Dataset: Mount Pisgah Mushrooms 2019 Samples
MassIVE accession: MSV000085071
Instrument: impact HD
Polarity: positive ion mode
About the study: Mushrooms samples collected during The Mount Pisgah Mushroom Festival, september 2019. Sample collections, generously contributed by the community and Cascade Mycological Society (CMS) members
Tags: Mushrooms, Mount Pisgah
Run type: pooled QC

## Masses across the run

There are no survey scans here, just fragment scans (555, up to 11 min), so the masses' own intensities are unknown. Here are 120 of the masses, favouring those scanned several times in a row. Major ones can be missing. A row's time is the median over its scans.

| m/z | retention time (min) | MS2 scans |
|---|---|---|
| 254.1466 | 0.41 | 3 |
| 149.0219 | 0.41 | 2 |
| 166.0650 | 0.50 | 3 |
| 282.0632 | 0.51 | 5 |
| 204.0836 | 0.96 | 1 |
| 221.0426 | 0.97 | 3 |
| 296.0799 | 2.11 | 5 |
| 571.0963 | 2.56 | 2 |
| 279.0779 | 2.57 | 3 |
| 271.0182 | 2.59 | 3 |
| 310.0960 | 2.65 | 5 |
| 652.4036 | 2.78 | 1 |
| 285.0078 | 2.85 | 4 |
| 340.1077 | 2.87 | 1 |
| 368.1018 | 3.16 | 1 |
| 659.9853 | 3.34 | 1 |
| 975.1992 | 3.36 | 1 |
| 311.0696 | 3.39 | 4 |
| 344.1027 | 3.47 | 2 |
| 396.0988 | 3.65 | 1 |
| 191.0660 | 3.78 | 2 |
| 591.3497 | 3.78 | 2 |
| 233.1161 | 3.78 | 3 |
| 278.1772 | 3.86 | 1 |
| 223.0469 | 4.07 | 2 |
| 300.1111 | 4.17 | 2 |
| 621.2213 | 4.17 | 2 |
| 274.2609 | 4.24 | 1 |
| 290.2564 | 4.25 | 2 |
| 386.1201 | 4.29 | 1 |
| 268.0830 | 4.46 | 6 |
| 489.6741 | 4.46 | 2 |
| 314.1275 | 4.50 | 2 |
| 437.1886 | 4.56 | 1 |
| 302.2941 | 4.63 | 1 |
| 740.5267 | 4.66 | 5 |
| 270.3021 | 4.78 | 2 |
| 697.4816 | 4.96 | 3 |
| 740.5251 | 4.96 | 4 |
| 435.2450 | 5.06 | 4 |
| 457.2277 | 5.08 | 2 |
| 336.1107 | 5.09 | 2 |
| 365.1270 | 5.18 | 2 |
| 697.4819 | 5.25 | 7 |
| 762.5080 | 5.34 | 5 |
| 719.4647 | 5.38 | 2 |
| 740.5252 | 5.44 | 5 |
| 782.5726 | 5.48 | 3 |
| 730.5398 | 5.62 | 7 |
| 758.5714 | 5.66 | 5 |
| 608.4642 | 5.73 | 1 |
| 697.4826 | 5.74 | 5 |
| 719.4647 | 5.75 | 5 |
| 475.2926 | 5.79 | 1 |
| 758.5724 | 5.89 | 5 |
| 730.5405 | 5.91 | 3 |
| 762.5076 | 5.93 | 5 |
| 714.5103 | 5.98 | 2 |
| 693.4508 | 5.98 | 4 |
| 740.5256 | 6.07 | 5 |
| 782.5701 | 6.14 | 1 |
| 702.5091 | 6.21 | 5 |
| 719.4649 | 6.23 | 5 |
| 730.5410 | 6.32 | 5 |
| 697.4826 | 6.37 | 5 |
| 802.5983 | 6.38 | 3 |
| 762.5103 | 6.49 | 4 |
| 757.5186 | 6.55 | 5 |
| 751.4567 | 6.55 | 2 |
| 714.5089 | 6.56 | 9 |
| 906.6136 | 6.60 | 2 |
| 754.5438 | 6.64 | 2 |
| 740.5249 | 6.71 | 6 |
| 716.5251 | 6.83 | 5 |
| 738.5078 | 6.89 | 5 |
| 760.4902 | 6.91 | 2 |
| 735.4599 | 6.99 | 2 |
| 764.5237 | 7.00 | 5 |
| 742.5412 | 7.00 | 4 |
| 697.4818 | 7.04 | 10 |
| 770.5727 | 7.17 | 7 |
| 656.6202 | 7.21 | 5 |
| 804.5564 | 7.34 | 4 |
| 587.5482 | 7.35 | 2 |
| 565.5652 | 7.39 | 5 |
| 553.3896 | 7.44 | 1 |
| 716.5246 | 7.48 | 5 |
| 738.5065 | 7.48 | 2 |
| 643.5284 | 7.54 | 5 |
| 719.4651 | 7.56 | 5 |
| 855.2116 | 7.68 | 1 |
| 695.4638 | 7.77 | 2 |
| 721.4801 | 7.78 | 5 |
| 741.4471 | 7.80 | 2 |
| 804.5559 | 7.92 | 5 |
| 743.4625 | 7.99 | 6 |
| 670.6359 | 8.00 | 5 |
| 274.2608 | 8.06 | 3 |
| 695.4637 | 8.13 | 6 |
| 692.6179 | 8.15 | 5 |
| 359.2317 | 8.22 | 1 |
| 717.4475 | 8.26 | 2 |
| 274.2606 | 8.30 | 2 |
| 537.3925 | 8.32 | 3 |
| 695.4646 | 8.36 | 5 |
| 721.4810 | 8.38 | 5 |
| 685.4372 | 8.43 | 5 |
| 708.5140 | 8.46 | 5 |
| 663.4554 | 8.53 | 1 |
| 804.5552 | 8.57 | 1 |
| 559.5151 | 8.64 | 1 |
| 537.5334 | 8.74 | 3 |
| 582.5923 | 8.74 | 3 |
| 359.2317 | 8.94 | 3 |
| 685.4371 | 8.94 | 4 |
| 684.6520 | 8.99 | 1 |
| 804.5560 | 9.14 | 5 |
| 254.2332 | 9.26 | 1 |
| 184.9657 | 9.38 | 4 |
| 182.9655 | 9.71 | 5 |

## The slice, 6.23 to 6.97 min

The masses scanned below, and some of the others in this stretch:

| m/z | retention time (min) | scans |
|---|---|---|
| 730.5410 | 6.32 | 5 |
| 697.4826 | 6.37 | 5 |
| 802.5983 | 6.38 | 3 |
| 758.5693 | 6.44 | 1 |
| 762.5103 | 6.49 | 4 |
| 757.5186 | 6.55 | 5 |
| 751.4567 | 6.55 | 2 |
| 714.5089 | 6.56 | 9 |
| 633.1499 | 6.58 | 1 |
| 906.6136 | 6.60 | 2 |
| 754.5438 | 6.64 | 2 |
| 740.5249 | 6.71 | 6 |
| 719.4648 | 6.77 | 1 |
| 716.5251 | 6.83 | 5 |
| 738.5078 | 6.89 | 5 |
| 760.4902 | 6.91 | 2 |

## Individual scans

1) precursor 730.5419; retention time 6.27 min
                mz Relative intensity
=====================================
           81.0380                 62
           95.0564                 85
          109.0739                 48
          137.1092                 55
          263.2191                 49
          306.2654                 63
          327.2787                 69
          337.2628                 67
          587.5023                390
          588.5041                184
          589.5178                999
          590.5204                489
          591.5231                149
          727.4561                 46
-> [M+H]+ of PE 35:2, C40H76NO8P (rule-based lipid annotation).
Peak formulas, by exact mass: m/z 589.5178 C38H69O4+; m/z 587.5023 C38H67O4+; m/z 306.2654 C16H36NO4+

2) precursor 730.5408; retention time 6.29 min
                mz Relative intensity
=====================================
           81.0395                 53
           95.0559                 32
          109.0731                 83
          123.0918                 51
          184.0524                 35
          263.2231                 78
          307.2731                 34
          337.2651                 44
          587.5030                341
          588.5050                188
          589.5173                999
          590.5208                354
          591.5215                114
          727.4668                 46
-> PE 35:2, C40H76NO8P, [M+H]+; phosphatidylethanolamine by its class-specific fragments. Sum composition; the individual chains are not resolved.
Peak formulas, by exact mass: m/z 589.5173 C38H69O4+; m/z 587.5030 C38H67O4+; m/z 263.2231 C14H31O4+

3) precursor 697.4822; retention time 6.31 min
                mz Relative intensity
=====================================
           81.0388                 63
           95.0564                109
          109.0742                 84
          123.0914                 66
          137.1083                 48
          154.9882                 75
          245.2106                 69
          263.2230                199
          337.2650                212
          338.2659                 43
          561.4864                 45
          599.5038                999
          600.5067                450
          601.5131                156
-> Ion C39H70O8P+, likely [M+H]+ of C39H69O8P; structure open. Likely class: Glycerophospholipids.
Peak formulas, by exact mass: m/z 599.5038 C39H67O4+ loss of H3PO4; m/z 561.4864 C36H65O4+; m/z 263.2230 C14H31O4+; m/z 245.2106 C14H29O3+

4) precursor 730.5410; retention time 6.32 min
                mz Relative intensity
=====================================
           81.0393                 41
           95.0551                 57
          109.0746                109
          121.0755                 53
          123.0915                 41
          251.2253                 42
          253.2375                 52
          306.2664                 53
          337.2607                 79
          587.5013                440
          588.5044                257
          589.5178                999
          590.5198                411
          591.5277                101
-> [M+H]+ of PE 35:2, C40H76NO8P (rule-based lipid annotation).
Peak formulas, by exact mass: m/z 589.5178 C38H69O4+; m/z 587.5013 C38H67O4+

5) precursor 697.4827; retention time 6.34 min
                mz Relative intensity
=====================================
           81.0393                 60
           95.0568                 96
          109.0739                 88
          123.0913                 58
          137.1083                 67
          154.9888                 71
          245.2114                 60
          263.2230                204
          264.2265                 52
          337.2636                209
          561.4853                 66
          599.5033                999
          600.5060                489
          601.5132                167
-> Ion C39H70O8P+, likely [M+H]+ of C39H69O8P; structure open. Likely class: Glycerophospholipids.
Peak formulas, by exact mass: m/z 599.5033 C39H67O4+ loss of H3PO4; m/z 561.4853 C36H65O4+; m/z 263.2230 C14H31O4+; m/z 245.2114 C14H29O3+; m/z 154.9888 C6H4O3P+

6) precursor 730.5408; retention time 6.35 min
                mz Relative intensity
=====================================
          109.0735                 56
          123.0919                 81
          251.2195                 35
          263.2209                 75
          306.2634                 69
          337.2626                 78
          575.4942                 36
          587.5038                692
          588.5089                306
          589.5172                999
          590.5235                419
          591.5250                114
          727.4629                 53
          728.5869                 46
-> [M+H]+ of PE 35:2, C40H76NO8P (rule-based lipid annotation).
Peak formulas, by exact mass: m/z 589.5172 C38H69O4+; m/z 587.5038 C38H67O4+; m/z 306.2634 C16H36NO4+; m/z 263.2209 C14H31O4+

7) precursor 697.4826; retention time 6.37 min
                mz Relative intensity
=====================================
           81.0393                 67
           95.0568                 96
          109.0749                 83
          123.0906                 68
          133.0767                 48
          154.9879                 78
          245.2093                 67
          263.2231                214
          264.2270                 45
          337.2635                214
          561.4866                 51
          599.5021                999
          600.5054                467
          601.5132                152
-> Ion C39H70O8P+, likely [M+H]+ of C39H69O8P; structure open. Likely class: Glycerophospholipids.
Peak formulas, by exact mass: m/z 599.5021 C39H67O4+ loss of H3PO4; m/z 561.4866 C36H65O4+; m/z 263.2231 C14H31O4+

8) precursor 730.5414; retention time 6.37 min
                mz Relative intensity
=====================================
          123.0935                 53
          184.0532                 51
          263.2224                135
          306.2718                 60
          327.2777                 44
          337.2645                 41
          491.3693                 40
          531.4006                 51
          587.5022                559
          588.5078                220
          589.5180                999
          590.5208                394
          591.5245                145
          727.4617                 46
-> PE 35:2, C40H76NO8P, [M+H]+; phosphatidylethanolamine by its class-specific fragments. Only the total of carbons and double bonds is known.
Peak formulas, by exact mass: m/z 589.5180 C38H69O4+; m/z 587.5022 C38H67O4+; m/z 263.2224 C14H31O4+

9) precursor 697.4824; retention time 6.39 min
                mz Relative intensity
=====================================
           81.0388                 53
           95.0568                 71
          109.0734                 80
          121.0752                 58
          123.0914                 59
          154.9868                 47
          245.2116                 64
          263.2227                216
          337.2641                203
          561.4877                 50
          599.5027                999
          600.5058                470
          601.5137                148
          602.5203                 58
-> Ion C39H70O8P+, likely [M+H]+ of C39H69O8P; structure open. Likely class: Glycerophospholipids.
Peak formulas, by exact mass: m/z 599.5027 C39H67O4+ loss of H3PO4; m/z 561.4877 C36H65O4+; m/z 263.2227 C14H31O4+; m/z 245.2116 C14H29O3+

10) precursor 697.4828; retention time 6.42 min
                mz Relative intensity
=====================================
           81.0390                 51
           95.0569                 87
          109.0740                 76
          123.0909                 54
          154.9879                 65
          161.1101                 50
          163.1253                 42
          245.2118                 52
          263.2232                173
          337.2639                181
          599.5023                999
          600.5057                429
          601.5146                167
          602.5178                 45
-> Ion C39H70O8P+, likely [M+H]+ of C39H69O8P; structure open. Likely class: Glycerophospholipids.
Peak formulas, by exact mass: m/z 599.5023 C39H67O4+ loss of H3PO4; m/z 245.2118 C14H29O3+

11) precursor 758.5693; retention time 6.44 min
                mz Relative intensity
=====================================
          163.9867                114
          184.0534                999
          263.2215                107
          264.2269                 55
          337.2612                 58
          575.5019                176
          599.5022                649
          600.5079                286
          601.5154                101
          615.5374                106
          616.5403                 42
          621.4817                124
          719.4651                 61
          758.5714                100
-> Ion formula probably C42H81NO8P+. A better scan would help confirm this.
Peak formulas, by exact mass: m/z 758.5714 precursor; m/z 615.5374 C40H71O4+; m/z 599.5022 C39H67O4+; m/z 575.5019 C37H67O4+; m/z 263.2215 C14H31O4+

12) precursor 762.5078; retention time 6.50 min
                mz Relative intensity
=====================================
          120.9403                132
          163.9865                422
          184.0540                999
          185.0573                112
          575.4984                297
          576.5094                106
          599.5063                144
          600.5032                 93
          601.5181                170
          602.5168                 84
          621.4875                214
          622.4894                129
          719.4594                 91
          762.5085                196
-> Ion formula probably C41H74NNaO8P+.

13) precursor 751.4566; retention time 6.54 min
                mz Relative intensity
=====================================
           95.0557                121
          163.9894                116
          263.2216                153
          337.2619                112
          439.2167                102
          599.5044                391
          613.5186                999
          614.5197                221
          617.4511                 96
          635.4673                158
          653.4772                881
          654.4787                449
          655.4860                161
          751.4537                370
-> Losses from the precursor: H3PO4 to 653.4772.

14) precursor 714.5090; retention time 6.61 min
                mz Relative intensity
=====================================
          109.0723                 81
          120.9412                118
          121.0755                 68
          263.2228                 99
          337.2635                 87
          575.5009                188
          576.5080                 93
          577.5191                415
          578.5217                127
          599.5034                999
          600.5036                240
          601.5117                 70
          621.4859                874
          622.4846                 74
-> Probably PE 34:3, C39H72NO8P, as [M+H]+. A better scan would help confirm this.
Peak formulas, by exact mass: m/z 621.4859 C34H70O7P+ loss of C5H3NO; m/z 577.5191 C37H69O4+; m/z 575.5009 C37H67O4+; m/z 263.2228 C14H31O4+

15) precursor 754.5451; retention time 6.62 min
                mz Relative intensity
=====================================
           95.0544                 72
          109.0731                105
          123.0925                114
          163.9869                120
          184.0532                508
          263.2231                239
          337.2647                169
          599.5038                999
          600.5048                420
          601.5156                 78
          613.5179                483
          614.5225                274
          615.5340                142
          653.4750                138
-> Ion formula probably C42H77NO8P+.
Peak formulas, by exact mass: m/z 615.5340 C40H71O4+; m/z 613.5179 C40H69O4+; m/z 599.5038 C39H67O4+; m/z 263.2231 C14H31O4+

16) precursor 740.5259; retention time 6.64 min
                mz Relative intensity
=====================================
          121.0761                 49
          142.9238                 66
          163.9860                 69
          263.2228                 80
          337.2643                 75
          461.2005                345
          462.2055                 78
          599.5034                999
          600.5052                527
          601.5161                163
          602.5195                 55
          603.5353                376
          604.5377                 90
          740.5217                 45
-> phosphatidylethanolamine; PE 36:4; C41H74NO8P; [M+H]+. Only the total of carbons and double bonds is known.
Peak formulas, by exact mass: m/z 740.5217 precursor; m/z 603.5353 C39H71O4+; m/z 601.5161 C39H69O4+; m/z 599.5034 C39H67O4+; m/z 263.2228 C14H31O4+

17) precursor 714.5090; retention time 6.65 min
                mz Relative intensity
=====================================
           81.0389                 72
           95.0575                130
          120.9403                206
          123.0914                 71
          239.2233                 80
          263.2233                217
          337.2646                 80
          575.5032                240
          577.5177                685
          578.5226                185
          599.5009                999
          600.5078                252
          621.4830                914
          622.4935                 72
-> Probably PE 34:3, C39H72NO8P, as [M+H]+. A better scan would help confirm this.
Peak formulas, by exact mass: m/z 621.4830 C34H70O7P+ loss of C5H3NO; m/z 577.5177 C37H69O4+; m/z 575.5032 C37H67O4+; m/z 263.2233 C17H29NO+•

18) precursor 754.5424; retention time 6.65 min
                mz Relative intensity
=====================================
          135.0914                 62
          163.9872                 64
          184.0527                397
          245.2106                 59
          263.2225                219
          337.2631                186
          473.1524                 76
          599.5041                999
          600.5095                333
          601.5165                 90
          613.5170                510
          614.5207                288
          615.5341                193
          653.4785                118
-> Level 3: PE 37:4 | C42H76NO8P | [M+H]+. Sum composition; the individual chains are not resolved.
Peak formulas, by exact mass: m/z 615.5341 C40H71O4+; m/z 613.5170 C40H69O4+; m/z 601.5165 C39H69O4+; m/z 599.5041 C39H67O4+; m/z 263.2225 C14H31O4+; m/z 245.2106 C14H29O3+

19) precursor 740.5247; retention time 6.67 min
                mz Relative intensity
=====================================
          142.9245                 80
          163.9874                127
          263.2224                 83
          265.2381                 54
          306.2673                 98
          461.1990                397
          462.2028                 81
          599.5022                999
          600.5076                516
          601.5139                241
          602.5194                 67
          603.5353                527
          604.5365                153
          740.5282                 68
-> [M+H]+ of PE 36:4, C41H74NO8P (rule-based lipid annotation). Only the total of carbons and double bonds is known.
Peak formulas, by exact mass: m/z 740.5282 precursor; m/z 603.5353 C39H71O4+; m/z 599.5022 C39H67O4+; m/z 263.2224 C14H31O4+

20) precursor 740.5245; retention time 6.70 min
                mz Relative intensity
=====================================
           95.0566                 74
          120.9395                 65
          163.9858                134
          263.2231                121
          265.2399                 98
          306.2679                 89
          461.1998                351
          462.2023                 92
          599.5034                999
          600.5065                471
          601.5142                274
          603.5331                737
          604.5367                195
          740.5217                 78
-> PE 36:4, C41H74NO8P, [M+H]+; phosphatidylethanolamine by its class-specific fragments. Only the total of carbons and double bonds is known.
Peak formulas, by exact mass: m/z 740.5217 precursor; m/z 603.5331 C39H71O4+; m/z 599.5034 C39H67O4+; m/z 263.2231 C14H31O4+

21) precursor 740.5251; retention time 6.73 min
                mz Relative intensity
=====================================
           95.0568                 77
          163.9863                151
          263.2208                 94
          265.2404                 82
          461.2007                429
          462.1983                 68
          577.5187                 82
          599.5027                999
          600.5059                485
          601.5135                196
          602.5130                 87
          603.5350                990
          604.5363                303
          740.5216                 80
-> The ion is C41H75NO8P+. Likely class: Glycerophospholipids.
Peak formulas, by exact mass: m/z 740.5216 precursor; m/z 603.5350 C39H71O4+; m/z 599.5027 C39H67O4+; m/z 577.5187 C37H69O4+; m/z 263.2208 C14H31O4+

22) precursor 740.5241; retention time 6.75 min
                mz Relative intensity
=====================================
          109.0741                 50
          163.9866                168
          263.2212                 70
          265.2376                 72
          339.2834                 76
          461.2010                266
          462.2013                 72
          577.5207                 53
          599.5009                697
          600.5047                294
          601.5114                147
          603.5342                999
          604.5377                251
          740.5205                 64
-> [M+H]+ of PE 36:4, C41H74NO8P (rule-based lipid annotation). Only the total of carbons and double bonds is known.
Peak formulas, by exact mass: m/z 740.5205 precursor; m/z 603.5342 C39H71O4+; m/z 599.5009 C39H67O4+; m/z 577.5207 C37H69O4+; m/z 263.2212 C14H31O4+

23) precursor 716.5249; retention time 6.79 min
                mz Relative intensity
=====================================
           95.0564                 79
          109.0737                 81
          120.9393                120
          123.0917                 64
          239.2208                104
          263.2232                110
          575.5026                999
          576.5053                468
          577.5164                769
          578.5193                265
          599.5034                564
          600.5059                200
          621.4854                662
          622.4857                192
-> phosphatidylethanolamine; PE 34:2; C39H74NO8P; [M+H]+.
Peak formulas, by exact mass: m/z 621.4854 C34H70O7P+ loss of C5H5NO; m/z 577.5164 C37H69O4+; m/z 575.5026 C37H67O4+; m/z 263.2232 C17H29NO+•

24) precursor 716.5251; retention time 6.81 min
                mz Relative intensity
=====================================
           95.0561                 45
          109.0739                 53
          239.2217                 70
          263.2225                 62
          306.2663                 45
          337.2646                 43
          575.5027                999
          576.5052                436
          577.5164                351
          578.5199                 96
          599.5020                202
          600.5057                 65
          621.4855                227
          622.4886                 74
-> Fragments are those of a phosphatidylethanolamine. Mass fits PE 34:2, C39H74NO8P, as [M+H]+. Only the total of carbons and double bonds is known.
Peak formulas, by exact mass: m/z 621.4855 C34H70O7P+ loss of C5H5NO; m/z 577.5164 C37H69O4+; m/z 575.5027 C37H67O4+; m/z 263.2225 C14H31O4+

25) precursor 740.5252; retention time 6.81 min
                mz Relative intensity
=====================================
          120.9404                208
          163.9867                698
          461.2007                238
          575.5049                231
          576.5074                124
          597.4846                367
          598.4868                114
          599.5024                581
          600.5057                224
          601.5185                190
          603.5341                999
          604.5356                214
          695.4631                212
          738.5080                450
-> PE 36:4, C41H74NO8P, [M+H]+; phosphatidylethanolamine by its class-specific fragments. Sum composition; the individual chains are not resolved.
Peak formulas, by exact mass: m/z 695.4631 C39H68O8P+ loss of C2H7N; m/z 603.5341 C39H71O4+; m/z 601.5185 C39H69O4+; m/z 599.5024 C39H67O4+; m/z 575.5049 C37H67O4+

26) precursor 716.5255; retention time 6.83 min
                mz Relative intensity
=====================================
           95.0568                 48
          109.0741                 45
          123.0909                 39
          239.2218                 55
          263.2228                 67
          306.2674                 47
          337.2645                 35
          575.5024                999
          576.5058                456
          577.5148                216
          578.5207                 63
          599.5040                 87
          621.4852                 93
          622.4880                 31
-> Level 3: PE 34:2 | C39H74NO8P | [M+H]+.
Peak formulas, by exact mass: m/z 621.4852 C34H70O7P+ loss of C5H5NO; m/z 575.5024 C37H67O4+; m/z 263.2228 C14H31O4+

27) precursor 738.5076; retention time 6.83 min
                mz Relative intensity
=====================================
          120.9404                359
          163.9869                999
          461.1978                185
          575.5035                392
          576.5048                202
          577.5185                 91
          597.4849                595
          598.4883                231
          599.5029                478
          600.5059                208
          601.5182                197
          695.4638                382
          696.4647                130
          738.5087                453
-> Appears at about the same time as scan 23, and the two masses fit one molecule, C39H74NO8P, as [M+H]+ there and [M+Na]+ here. Probably PE 34:2, C39H74NO8P, as [M+Na]+. Another ion of the same compound would help confirm this.
Peak formulas, by exact mass: m/z 738.5087 precursor; m/z 695.4638 C37H69NaO8P+ loss of C2H5N; m/z 601.5182 C37H70NaO4+; m/z 599.5029 C37H68NaO4+; m/z 597.4849 C37H66NaO4+

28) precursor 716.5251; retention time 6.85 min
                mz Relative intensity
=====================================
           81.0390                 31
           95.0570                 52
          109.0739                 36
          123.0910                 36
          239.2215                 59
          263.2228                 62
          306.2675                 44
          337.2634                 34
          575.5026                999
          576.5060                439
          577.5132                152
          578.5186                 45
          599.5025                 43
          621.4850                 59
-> Fragments are those of a phosphatidylethanolamine. Mass fits PE 34:2, C39H74NO8P, as [M+H]+. Sum composition; the individual chains are not resolved.
Peak formulas, by exact mass: m/z 621.4850 C34H70O7P+ loss of C5H5NO; m/z 575.5026 C37H67O4+; m/z 263.2228 C14H31O4+

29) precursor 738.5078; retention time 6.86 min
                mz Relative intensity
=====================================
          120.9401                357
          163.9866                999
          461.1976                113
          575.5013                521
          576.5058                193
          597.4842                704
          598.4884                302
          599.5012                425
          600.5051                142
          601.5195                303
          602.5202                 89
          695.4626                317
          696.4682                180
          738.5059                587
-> Appears at about the same time as scan 23, and the two masses fit one molecule, C39H74NO8P, as [M+H]+ there and [M+Na]+ here. Probably PE 34:2, C39H74NO8P, as [M+Na]+. Another ion of the same compound would help confirm this.
Peak formulas, by exact mass: m/z 738.5059 precursor; m/z 695.4626 C37H69NaO8P+ loss of C2H5N; m/z 599.5012 C37H68NaO4+; m/z 597.4842 C37H66NaO4+

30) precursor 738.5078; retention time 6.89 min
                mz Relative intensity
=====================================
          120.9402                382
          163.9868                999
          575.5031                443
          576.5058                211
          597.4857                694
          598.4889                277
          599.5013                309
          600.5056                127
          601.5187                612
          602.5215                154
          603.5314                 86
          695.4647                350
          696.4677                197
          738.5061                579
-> Comes out with scan 23, and the two masses fit one molecule, C39H74NO8P, as [M+H]+ there and [M+Na]+ here. Probably PE 34:2, C39H74NO8P, as [M+Na]+. Another ion of the same compound would help confirm this.
Peak formulas, by exact mass: m/z 738.5061 precursor; m/z 695.4647 C37H69NaO8P+ loss of C2H5N; m/z 603.5314 C37H72NaO4+; m/z 601.5187 C37H70NaO4+; m/z 599.5013 C37H68NaO4+

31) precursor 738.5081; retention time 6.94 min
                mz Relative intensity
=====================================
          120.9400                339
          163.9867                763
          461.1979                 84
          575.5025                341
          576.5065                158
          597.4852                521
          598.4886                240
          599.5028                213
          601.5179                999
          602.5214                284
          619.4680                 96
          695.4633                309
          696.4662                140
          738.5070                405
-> Appears at about the same time as scan 23, and together they fit one molecule, C39H74NO8P, as [M+H]+ there and [M+Na]+ here. Probably PE 34:2, C39H74NO8P, as [M+Na]+. Another ion of the same compound would help confirm this.
Peak formulas, by exact mass: m/z 738.5070 precursor; m/z 695.4633 C37H69NaO8P+ loss of C2H5N; m/z 601.5179 C37H70NaO4+; m/z 599.5028 C37H68NaO4+; m/z 597.4852 C37H66NaO4+

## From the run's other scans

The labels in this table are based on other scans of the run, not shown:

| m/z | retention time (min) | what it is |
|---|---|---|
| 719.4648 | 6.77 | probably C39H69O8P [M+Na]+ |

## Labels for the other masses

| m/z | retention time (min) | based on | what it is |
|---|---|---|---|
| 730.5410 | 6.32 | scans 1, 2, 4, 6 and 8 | PE 35:2, C40H76NO8P [M+H]+ |
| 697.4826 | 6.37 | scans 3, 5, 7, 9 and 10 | probably C39H69O8P [M+H]+ |
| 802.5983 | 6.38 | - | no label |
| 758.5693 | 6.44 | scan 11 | tentatively C42H81NO8P+ |
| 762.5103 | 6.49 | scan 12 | tentatively C41H74NNaO8P+ |
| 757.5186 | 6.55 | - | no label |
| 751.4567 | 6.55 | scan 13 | no label |
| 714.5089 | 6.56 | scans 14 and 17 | likely PE 34:3, C39H72NO8P [M+H]+ |
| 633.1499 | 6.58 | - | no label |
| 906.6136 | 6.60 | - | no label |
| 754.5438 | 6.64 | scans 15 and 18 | PE 37:4, C42H76NO8P [M+H]+ |
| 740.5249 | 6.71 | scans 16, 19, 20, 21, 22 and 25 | PE 36:4, C41H74NO8P [M+H]+ |
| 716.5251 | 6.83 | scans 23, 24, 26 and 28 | PE 34:2, C39H74NO8P [M+H]+ |
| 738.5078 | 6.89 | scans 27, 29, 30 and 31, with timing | probably [M+Na]+ of the molecule that gives 716.5251 (PE 34:2) |
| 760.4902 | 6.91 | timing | probably [M+2Na-H]+ of the molecule that gives 716.5251 (PE 34:2) |

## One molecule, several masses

- At 6.83 min, 3 masses probably come from one molecule, PE 34:2 (C39H74NO8P): 716.5251 [M+H]+, 738.5078 [M+Na]+ and 760.4902 [M+2Na-H]+.